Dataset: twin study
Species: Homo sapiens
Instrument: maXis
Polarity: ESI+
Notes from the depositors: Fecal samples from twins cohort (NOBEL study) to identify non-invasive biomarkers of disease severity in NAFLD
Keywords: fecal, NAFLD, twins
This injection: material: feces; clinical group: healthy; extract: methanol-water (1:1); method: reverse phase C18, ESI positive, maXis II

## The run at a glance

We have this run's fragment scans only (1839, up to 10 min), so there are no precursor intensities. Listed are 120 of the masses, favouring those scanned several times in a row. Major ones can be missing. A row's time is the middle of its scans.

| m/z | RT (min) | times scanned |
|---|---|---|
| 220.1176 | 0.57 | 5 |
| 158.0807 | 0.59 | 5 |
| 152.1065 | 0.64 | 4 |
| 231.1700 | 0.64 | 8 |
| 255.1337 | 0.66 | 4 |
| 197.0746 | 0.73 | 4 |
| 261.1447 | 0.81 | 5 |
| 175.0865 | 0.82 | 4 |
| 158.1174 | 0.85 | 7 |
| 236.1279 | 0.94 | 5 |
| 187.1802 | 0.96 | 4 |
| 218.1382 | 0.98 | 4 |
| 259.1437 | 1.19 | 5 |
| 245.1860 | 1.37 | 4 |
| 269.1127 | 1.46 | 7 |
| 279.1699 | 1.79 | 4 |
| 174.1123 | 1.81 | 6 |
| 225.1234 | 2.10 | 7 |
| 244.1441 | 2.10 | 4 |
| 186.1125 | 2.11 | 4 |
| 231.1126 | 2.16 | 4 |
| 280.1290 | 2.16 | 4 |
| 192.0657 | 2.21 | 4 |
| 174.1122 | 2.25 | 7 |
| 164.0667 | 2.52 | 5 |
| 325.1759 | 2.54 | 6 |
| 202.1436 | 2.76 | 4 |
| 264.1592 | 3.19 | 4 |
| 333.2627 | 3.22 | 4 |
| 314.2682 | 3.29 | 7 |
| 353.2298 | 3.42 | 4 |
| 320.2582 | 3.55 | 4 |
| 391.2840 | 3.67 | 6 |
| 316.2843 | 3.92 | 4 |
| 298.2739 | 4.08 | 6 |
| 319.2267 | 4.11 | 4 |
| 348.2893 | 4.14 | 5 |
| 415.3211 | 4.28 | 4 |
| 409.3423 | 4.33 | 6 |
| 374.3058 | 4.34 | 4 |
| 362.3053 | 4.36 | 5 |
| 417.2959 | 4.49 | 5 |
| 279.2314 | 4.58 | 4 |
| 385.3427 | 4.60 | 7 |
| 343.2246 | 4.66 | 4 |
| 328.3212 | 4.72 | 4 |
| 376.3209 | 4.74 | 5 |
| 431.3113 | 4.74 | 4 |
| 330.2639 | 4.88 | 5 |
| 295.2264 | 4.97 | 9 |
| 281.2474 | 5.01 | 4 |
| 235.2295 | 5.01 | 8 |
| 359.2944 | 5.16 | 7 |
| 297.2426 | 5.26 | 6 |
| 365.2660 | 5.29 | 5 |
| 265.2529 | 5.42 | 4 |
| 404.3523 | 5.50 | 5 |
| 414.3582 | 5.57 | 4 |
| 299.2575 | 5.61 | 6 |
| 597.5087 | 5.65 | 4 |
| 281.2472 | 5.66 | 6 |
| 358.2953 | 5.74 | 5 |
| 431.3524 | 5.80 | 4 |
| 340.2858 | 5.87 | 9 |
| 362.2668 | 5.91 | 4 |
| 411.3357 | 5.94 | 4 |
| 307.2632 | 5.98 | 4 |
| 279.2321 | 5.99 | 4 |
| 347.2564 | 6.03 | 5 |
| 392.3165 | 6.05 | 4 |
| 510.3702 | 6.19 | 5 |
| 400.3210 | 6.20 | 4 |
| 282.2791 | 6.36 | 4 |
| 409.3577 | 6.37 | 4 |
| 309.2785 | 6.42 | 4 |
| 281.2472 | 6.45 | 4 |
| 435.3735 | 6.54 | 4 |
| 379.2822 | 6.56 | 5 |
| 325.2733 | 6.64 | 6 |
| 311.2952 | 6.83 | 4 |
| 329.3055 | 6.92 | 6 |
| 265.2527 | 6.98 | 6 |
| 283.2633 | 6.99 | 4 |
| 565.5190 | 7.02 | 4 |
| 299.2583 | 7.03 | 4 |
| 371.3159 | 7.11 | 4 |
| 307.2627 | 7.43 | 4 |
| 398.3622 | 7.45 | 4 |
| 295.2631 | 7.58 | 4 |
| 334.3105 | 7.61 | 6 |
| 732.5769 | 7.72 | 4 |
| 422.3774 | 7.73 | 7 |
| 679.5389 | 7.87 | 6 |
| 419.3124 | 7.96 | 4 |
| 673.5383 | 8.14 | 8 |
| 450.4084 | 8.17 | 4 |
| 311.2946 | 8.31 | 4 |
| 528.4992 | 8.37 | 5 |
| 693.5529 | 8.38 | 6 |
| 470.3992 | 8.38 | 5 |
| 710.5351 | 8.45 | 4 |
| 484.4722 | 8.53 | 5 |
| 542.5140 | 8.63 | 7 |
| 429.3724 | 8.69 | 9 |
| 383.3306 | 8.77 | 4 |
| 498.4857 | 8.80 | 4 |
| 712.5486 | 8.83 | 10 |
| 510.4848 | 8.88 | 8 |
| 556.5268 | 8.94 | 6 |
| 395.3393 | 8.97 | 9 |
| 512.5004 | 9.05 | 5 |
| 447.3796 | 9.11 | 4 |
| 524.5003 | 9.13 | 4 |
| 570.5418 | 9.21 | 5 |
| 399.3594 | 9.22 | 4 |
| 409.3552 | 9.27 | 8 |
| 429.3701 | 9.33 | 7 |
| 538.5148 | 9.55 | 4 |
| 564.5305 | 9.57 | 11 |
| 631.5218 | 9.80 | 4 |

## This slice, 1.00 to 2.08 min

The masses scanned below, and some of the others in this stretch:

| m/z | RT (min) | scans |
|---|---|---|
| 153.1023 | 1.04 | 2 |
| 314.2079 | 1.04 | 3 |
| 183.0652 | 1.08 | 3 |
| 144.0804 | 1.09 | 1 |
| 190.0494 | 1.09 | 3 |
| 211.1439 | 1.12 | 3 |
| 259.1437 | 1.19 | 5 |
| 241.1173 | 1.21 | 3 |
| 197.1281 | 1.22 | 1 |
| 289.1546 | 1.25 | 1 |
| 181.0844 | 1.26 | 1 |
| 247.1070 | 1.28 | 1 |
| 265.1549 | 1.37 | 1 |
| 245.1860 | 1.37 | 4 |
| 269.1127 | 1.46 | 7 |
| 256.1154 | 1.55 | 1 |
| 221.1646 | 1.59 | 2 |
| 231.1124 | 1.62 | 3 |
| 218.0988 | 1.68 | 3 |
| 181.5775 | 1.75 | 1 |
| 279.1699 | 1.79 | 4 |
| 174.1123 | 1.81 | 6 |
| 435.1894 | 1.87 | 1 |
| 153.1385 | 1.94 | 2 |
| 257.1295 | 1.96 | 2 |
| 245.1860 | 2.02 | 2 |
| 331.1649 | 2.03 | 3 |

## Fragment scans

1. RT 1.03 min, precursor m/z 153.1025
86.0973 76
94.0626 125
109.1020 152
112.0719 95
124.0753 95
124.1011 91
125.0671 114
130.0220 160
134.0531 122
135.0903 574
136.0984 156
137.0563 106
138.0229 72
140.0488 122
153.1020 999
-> C8H13N2O+; most likely C8H12N2O as [M+H]+. No structure assigned.

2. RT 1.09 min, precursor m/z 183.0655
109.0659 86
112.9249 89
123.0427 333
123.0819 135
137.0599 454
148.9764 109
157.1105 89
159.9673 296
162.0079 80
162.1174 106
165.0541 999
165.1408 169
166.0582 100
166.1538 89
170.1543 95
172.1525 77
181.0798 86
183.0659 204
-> C9H11O4+; most likely C9H10O4 as [M+H]+. No structure assigned. Confidence 0.95.
Peak assignments: 123.0427 C7H7O2+ (loss of C2H4O2); 137.0599 C8H9O2+ (loss of CH2O2); 165.0541 C9H9O3+ (loss of H2O); 183.0659 C9H11O4+ (precursor)

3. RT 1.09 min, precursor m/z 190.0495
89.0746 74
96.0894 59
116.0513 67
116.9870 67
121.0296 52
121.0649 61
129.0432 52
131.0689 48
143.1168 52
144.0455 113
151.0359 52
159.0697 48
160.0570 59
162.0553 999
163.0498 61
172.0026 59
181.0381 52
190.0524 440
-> C10H8NO3+; most likely C10H7NO3 as [M+H]+. No structure assigned. Confidence 0.92.
Peak assignments: 162.0553 C9H8NO2+ (loss of CO)
Chance of each structure for C10H7NO3 [M+H]+: Kynurenic acid, O=C(O)c1cc(=O)c2ccccc2[nH]1 (33%); 8-hydroxy-2-quinolinecarboxylic acid, O=C(O)c1ccc2cccc(O)c2n1 (6%); (4-oxo-1H-quinolin-2-yl) formate, O=COc1cc(=O)c2ccccc2[nH]1 (4%); something else (57%)

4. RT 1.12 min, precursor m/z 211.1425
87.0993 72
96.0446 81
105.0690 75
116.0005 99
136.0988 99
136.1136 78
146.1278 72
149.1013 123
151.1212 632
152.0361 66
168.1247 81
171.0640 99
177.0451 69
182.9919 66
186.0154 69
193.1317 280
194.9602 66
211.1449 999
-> Tentative composition C11H19N2O2+. A better scan would help confirm this.

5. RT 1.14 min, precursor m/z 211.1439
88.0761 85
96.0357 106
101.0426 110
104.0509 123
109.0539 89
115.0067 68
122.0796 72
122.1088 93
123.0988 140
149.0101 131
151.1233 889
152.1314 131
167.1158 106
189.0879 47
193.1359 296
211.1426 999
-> C11H19N2O2+; most likely C11H18N2O2 as [M+H]+. No structure assigned. Confidence 0.90.
Peak assignments: 88.0761 C4H10NO+ (loss of C7H9NO); 151.1233 C9H15N2+ (loss of C2H4O2); 211.1426 C11H19N2O2+ (precursor)

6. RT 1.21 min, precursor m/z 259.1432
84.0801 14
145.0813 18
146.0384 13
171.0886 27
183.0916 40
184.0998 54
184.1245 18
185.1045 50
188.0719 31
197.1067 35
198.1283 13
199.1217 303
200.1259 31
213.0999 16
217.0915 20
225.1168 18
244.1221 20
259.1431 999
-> C15H19N2O2+; most likely C15H18N2O2 as [M+H]+. No structure assigned. Confidence 0.79.
Peak assignments: 84.0801 C5H10N+ (loss of C10H9NO2); 183.0916 C12H11N2+ (loss of C3H8O2); 184.0998 C12H12N2+•; 197.1067 C13H13N2+ (loss of C2H6O2); 198.1283 C14H16N+ (loss of CH3NO2); 199.1217 C13H15N2+ (loss of C2H4O2); 259.1431 C15H19N2O2+ (precursor)

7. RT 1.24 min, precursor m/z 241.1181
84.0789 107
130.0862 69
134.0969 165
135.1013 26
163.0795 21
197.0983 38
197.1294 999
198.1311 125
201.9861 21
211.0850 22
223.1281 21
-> Tentative composition C11H17N2O4+. A better scan would help confirm this.

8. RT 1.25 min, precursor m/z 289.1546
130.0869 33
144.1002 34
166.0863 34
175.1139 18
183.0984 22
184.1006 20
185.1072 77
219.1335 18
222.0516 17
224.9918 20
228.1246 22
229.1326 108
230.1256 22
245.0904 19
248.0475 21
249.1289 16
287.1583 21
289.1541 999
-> C16H21N2O3+; most likely C16H20N2O3 as [M+H]+. No structure assigned.

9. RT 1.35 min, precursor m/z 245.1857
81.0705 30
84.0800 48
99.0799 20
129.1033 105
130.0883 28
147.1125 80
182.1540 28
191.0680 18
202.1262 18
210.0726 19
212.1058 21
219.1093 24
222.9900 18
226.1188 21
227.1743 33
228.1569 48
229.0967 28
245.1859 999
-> C12H25N2O3+; most likely C12H24N2O3 as [M+H]+. No structure assigned.

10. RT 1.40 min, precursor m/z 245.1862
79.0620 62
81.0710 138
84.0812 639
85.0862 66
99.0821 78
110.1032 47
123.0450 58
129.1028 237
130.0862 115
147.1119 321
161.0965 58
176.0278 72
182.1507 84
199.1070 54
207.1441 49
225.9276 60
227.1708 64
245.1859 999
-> C12H25N2O3+; most likely C12H24N2O3 as [M+H]+. No structure assigned. Confidence 0.95.
Peak assignments: 84.0812 C5H10N+ (loss of C7H15NO3); 129.1028 C6H13N2O+ (loss of C6H12O2); 130.0862 C6H12NO2+ (loss of C6H13NO); 147.1119 C6H15N2O2+ (loss of C6H10O); 245.1859 C12H25N2O3+ (precursor)

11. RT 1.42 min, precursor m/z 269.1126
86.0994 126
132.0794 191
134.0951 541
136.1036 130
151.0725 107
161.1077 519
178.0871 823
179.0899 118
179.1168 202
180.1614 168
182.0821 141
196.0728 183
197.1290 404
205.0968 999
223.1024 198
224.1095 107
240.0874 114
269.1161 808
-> Mass differences fit CH2O2 + H2O to 205.0968. Ranked ion formulas (unconfirmed): C12H17N2O5+ 0.55. Top candidate: [M+H]+ of C12H16N2O5. Assuming C12H17N2O5+: fragments: 240.0874 C11H14NO5+, 205.0968 C11H13N2O2+, 197.1290 C10H17N2O2+, 179.1168 C10H15N2O+, 178.0871 C10H12NO2+, 161.1077 C10H13N2+, 134.0951 C9H12N+, 132.0794 C9H10N+.

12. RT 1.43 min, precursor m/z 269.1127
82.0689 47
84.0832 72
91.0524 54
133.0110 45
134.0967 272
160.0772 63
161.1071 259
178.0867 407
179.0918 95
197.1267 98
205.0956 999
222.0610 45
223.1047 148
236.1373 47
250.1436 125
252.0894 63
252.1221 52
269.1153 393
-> C12H17N2O5+; most likely C12H16N2O5 as [M+H]+. No structure assigned. Confidence 0.94.
Peak assignments: 134.0967 C9H12N+ (loss of C3H5NO5); 161.1071 C10H13N2+ (loss of C2H4O5); 178.0867 C10H12NO2+ (loss of C2H5NO3); 197.1267 C10H17N2O2+ (loss of C2O3); 205.0956 C11H13N2O2+ (loss of CH2O2 + H2O); 269.1153 C12H17N2O5+ (precursor)
Chance of each structure for C12H16N2O5 [M+H]+: NC(CCCCn1c(C=O)ccc1C(=O)O)C(=O)O (in silico) (18%); something else (82%)

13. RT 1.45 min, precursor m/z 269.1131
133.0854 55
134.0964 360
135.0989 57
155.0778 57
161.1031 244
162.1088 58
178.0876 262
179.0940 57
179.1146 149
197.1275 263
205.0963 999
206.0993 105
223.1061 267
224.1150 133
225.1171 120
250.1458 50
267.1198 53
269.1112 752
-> C12H17N2O5+; most likely C12H16N2O5 as [M+H]+. No structure assigned. Confidence 0.94. Likely class: Carboxylic acids and derivatives.
Peak assignments: 133.0854 C6H13O3+ (loss of C6H4N2O2); 134.0964 C9H12N+ (loss of C3H5NO5); 197.1275 C10H17N2O2+ (loss of C2O3); 205.0963 C11H13N2O2+ (loss of CH2O2 + H2O); 223.1061 C11H15N2O3+ (loss of CH2O2); 224.1150 C11H16N2O3+•; 269.1112 C12H17N2O5+ (precursor)
Chance of each structure for C12H16N2O5 [M+H]+: NC(CCCCn1c(C=O)ccc1C(=O)O)C(=O)O (in silico) (18%); something else (82%)

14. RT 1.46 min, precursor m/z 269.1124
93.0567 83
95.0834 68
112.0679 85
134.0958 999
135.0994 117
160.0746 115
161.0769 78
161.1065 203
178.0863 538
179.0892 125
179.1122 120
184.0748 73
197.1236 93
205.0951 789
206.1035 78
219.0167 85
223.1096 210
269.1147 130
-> C12H17N2O5+; most likely C12H16N2O5 as [M+H]+. No structure assigned. Confidence 0.94.
Peak assignments: 134.0958 C9H12N+ (loss of C3H5NO5); 160.0746 C10H10NO+ (loss of C2H7NO4); 161.1065 C10H13N2+ (loss of C2H4O5); 178.0863 C10H12NO2+ (loss of C2H5NO3); 269.1147 C12H17N2O5+ (precursor)
Chance of each structure for C12H16N2O5 [M+H]+: NC(CCCCn1c(C=O)ccc1C(=O)O)C(=O)O (in silico) (18%); something else (82%)

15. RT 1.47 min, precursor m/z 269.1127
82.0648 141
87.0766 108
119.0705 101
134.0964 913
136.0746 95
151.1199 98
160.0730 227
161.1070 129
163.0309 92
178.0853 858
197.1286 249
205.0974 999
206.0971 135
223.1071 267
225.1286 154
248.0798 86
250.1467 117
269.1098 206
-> C12H17N2O5+; most likely C12H16N2O5 as [M+H]+. No structure assigned. Confidence 0.94.
Peak assignments: 82.0648 C5H8N+ (loss of C7H9NO5); 119.0705 C5H11O3+ (loss of C7H6N2O2); 134.0964 C9H12N+ (loss of C3H5NO5); 136.0746 C8H10NO+ (loss of C4H7NO4); 161.1070 C10H13N2+ (loss of C2H4O5); 178.0853 C10H12NO2+ (loss of C2H5NO3); 197.1286 C10H17N2O2+ (loss of C2O3); 205.0974 C11H13N2O2+ (loss of CH2O2 + H2O); 223.1071 C11H15N2O3+ (loss of CH2O2); 269.1098 C12H17N2O5+ (precursor)
Chance of each structure for C12H16N2O5 [M+H]+: NC(CCCCn1c(C=O)ccc1C(=O)O)C(=O)O (in silico) (18%); something else (82%)

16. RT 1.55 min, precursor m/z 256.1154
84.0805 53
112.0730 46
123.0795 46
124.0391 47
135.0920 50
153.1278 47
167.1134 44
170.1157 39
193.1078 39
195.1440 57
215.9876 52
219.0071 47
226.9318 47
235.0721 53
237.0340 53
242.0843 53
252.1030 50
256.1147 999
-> Tentative composition C10H19NNaO5+. This ion alone may not settle the call.

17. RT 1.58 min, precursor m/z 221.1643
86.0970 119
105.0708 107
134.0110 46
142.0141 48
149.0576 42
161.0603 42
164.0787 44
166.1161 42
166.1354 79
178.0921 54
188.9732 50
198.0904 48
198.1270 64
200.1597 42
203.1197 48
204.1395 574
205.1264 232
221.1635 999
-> C13H21N2O+; most likely C13H20N2O as [M+H]+. No structure assigned.

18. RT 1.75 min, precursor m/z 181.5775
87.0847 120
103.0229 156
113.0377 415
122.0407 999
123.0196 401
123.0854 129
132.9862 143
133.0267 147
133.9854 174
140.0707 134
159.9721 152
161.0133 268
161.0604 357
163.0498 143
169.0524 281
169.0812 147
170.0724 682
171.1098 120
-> Unknown.

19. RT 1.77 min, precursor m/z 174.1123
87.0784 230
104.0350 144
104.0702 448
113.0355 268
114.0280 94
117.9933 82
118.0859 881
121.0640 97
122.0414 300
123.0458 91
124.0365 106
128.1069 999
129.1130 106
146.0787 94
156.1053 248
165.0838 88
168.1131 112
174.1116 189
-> C8H16NO3+; most likely C8H15NO3 as [M+H]+. No structure assigned. Confidence 0.91.
Peak assignments: 104.0350 C3H6NO3+ (loss of C5H10); 104.0702 C4H10NO2+ (loss of C4H6O); 118.0859 C5H12NO2+ (loss of C3H4O); 121.0640 C8H9O+ (loss of 2 H2O + NH3); 128.1069 C7H14NO+ (loss of CH2O2); 174.1116 C8H16NO3+ (precursor)

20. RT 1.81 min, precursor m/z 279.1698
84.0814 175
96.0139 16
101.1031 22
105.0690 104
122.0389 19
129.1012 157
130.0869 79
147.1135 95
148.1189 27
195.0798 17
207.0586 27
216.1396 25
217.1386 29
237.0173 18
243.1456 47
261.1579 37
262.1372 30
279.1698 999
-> The ion is C15H23N2O3+. Confidence 1.00. Likely class: Carboxylic acids and derivatives.
Peak assignments: 84.0814 C5H10N+ (loss of C10H13NO3); 105.0690 C8H9+ (loss of C7H14N2O3); 129.1012 C6H13N2O+ (loss of C9H10O2); 130.0869 C6H12NO2+ (loss of C9H11NO); 147.1135 C6H15N2O2+ (loss of C9H8O); 261.1579 C15H21N2O2+ (loss of H2O); 279.1698 C15H23N2O3+ (precursor)

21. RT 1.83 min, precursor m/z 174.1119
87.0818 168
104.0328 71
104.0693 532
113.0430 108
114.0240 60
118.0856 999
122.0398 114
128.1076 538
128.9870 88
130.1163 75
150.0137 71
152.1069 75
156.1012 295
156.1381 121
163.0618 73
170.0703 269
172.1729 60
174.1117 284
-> C8H16NO3+; most likely C8H15NO3 as [M+H]+. No structure assigned. Confidence 0.91.
Peak assignments: 104.0693 C4H10NO2+ (loss of C4H6O); 118.0856 C5H12NO2+ (loss of C3H4O); 128.1076 C7H14NO+ (loss of CH2O2); 156.1012 C8H14NO2+ (loss of H2O); 174.1117 C8H16NO3+ (precursor)

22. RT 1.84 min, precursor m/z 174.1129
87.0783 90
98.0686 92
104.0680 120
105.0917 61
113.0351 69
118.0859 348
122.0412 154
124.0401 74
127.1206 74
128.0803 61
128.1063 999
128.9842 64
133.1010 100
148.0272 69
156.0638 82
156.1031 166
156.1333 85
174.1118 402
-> C8H16NO3+; most likely C8H15NO3 as [M+H]+. No structure assigned. Confidence 0.99.
Peak assignments: 105.0917 C5H13O2+ (loss of C3H3NO); 118.0859 C5H12NO2+ (loss of C3H4O); 128.1063 C7H14NO+ (loss of CH2O2); 174.1118 C8H16NO3+ (precursor)

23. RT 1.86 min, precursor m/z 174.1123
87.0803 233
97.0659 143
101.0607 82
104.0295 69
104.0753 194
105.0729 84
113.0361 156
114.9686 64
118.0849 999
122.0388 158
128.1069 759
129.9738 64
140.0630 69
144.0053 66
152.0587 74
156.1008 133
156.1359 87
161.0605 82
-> C8H16NO3+; most likely C8H15NO3 as [M+H]+. No structure assigned. Confidence 0.91. Likely class: Carboxylic acids and derivatives.
Peak assignments: 87.0803 C5H11O+ (loss of C3H5NO2); 118.0849 C5H12NO2+ (loss of C3H4O); 128.1069 C7H14NO+ (loss of CH2O2); 156.1008 C8H14NO2+ (loss of H2O)

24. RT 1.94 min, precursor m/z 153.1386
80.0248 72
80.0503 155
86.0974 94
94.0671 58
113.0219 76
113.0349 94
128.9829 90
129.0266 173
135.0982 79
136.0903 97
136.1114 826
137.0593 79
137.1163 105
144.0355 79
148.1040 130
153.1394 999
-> The ion is C9H17N2+. Confidence 0.96.
Peak assignments: 80.0503 C5H6N+ (loss of C4H11N); 136.1114 C9H14N+ (loss of NH3); 153.1394 C9H17N2+ (precursor)

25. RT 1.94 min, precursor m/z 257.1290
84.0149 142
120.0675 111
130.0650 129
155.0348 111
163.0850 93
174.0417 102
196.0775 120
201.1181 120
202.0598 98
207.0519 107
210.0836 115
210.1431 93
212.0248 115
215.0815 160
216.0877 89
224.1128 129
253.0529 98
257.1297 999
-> Tentative composition C15H17N2O2+.

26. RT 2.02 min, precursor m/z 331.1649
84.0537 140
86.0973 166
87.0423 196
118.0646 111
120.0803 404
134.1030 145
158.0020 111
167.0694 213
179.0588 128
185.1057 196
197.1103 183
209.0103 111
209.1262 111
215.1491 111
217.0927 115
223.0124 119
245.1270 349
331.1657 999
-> Tentative composition C18H23N2O4+.

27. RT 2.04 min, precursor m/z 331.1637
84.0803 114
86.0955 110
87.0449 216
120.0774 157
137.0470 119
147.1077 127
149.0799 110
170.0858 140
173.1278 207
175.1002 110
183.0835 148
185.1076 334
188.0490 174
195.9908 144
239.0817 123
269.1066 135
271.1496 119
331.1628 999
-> Small ions: 87.0449 C4H7O2+, 86.0955 C5H12N+, 84.0803 C5H10N+. Possible markers: 86.0955 (leucine or isoleucine immonium), 84.0803 (lysine or pipecolate immonium).

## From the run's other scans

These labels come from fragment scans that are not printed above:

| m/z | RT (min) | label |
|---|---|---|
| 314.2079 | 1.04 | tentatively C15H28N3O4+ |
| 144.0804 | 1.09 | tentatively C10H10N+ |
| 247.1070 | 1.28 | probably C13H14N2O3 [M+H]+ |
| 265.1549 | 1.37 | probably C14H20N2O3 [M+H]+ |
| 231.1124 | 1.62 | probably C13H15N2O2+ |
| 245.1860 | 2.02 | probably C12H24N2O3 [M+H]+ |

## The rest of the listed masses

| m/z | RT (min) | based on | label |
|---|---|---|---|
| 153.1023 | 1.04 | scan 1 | probably C8H12N2O [M+H]+ |
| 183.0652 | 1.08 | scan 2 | probably C9H10O4 [M+H]+ |
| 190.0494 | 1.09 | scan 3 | probably C10H7NO3 [M+H]+ |
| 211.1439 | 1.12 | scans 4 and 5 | probably C11H18N2O2 [M+H]+ |
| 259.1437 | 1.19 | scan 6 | probably C15H18N2O2 [M+H]+ |
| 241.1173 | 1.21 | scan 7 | tentatively C11H17N2O4+ |
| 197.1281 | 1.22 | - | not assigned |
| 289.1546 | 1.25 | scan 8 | probably C16H20N2O3 [M+H]+ |
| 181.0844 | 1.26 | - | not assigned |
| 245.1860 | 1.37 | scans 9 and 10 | probably C12H24N2O3 [M+H]+ |
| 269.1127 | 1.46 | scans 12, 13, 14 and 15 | probably C12H16N2O5 [M+H]+ |
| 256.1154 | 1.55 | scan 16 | tentatively C10H19NNaO5+ |
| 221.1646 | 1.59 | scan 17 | probably C13H20N2O [M+H]+ |
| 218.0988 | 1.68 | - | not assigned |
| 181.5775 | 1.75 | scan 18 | not assigned |
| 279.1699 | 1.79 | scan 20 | C15H23N2O3+ |
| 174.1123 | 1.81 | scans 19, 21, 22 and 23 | probably C8H15NO3 [M+H]+ |
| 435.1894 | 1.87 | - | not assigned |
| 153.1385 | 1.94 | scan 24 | C9H17N2+ |
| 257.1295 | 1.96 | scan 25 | tentatively C15H17N2O2+ |
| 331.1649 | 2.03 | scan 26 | tentatively C18H23N2O4+ |